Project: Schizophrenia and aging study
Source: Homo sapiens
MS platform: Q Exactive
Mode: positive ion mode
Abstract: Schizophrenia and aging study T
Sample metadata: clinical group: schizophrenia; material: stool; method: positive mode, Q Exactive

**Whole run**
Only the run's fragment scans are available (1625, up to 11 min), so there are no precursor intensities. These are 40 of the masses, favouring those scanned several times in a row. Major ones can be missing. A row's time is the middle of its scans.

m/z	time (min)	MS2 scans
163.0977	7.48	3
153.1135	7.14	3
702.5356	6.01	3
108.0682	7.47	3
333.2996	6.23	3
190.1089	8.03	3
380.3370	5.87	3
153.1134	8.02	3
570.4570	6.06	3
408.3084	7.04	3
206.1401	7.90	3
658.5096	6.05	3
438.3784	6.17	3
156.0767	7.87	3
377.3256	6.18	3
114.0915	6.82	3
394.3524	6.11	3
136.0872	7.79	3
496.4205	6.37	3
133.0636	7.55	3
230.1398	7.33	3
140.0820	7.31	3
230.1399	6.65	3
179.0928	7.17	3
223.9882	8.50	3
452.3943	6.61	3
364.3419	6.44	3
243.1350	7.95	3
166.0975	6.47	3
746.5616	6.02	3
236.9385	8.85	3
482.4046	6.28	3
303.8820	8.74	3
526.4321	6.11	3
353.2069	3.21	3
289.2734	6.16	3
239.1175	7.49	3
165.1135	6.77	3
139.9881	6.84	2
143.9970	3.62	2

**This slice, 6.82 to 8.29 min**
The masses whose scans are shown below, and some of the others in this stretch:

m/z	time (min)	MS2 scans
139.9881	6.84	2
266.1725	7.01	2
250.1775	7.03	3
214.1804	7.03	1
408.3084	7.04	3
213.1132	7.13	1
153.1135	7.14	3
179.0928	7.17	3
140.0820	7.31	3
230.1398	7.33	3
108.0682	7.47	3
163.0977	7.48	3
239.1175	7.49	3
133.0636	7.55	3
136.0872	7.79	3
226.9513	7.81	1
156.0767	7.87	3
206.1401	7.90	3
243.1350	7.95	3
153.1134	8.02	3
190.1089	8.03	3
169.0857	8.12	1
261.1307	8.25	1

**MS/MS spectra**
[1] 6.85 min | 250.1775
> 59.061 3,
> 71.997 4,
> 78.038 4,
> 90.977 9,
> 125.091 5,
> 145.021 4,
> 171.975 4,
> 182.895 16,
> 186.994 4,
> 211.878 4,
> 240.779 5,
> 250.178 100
The ion is C13H25NNaO2+. This ion alone may not settle the call.

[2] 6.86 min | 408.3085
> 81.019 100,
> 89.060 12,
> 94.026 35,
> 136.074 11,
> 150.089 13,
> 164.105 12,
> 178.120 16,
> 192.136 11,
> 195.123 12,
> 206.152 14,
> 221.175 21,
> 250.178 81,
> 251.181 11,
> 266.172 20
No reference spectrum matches. Formula: undetermined. Low-mass fragments fit 89.060 C4H9O2+.

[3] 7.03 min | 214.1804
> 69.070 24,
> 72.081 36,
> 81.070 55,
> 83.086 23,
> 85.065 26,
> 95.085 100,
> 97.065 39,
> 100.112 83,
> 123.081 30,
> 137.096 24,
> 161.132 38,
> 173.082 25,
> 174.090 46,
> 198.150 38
Best ion formula, uncertain: C12H24NO2+.
Peaks:
  m/z 69.070 C5H9+
  m/z 72.081 C4H10N+
  m/z 81.070 C6H9+
  m/z 83.086 C6H11+
  m/z 85.065 C5H9O+
  m/z 95.085 C7H11+
  m/z 97.065 C6H9O+
  m/z 100.112 C6H14N+
  m/z 137.096 C9H13O+
  m/z 161.132 C12H17+ (loss of 2 H2O + NH3)
  m/z 198.150 C11H20NO2+ (loss of CH4)

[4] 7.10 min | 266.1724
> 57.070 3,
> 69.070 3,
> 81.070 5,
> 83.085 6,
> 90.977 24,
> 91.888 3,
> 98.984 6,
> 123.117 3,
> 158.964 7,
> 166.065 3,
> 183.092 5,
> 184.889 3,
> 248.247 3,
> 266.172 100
The ion is C13H25NNaO3+. This ion alone may not settle the call.

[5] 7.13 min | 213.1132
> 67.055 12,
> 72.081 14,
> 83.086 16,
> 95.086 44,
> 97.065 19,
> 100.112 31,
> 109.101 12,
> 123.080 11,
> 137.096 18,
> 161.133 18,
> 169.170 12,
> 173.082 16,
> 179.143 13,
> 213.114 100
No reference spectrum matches. Formula: undetermined. Precursor loses C6H10O4 to 67.055. Low-mass fragments fit 173.082 C9H9N4+, 137.096 C9H13O+, 123.080 C8H11O+, 109.101 C8H13+, 97.065 C6H9O+, 95.086 C7H11+, 83.086 C6H11+, 72.081 C4H10N+, 67.055 C5H7+.

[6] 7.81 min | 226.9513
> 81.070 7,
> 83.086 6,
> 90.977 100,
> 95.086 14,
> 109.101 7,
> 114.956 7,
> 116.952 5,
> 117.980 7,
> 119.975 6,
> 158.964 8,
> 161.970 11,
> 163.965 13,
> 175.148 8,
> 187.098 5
Reads as salt cluster ion.

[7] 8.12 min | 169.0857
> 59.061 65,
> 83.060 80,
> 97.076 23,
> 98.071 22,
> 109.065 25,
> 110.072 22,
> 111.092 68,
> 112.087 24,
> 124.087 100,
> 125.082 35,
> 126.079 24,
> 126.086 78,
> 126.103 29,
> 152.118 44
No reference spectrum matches. Formula: undetermined. Precursor loses HNCO to 126.079, C2H4O2 to 109.065. Low-mass fragments fit 124.087 C6H10N3+, 112.087 C5H10N3+, 111.092 C6H11N2+, 110.072 C5H8N3+, 109.065 C7H9O+, 98.071 C4H8N3+, 97.076 C5H9N2+, 59.061 C2H7N2+. Commonly read as 110.072 (histidine immonium), though other structures fit.

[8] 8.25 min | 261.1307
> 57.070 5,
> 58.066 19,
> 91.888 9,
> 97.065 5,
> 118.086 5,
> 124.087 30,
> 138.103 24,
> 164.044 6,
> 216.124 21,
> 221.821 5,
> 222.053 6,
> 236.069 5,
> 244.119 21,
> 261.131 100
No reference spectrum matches. Formula: undetermined. Low-mass fragments fit 138.103 C7H12N3+, 124.087 C6H10N3+, 118.086 C5H12NO2+, 97.065 C6H9O+, 58.066 C3H8N+, 57.070 C4H9+.

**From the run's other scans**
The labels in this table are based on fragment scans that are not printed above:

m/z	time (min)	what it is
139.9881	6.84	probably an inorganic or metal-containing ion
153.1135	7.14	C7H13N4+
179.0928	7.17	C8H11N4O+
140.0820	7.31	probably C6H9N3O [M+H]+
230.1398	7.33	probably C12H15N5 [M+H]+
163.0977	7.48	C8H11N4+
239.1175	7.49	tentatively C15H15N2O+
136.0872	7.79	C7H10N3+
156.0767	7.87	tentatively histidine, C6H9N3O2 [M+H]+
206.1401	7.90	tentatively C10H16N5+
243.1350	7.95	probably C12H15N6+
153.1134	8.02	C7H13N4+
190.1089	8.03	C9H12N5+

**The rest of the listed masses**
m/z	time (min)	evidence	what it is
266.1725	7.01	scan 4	probably C13H25NNaO3+
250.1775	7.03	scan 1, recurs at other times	probably C13H25NNaO2+ (perhaps background, or a peak's tail)
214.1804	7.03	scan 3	tentatively C12H24NO2+
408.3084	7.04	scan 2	unknown
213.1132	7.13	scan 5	unknown
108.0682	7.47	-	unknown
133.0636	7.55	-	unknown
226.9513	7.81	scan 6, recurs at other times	probably a salt cluster ion (perhaps background, or a peak's tail)
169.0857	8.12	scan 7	unknown
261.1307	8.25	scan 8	unknown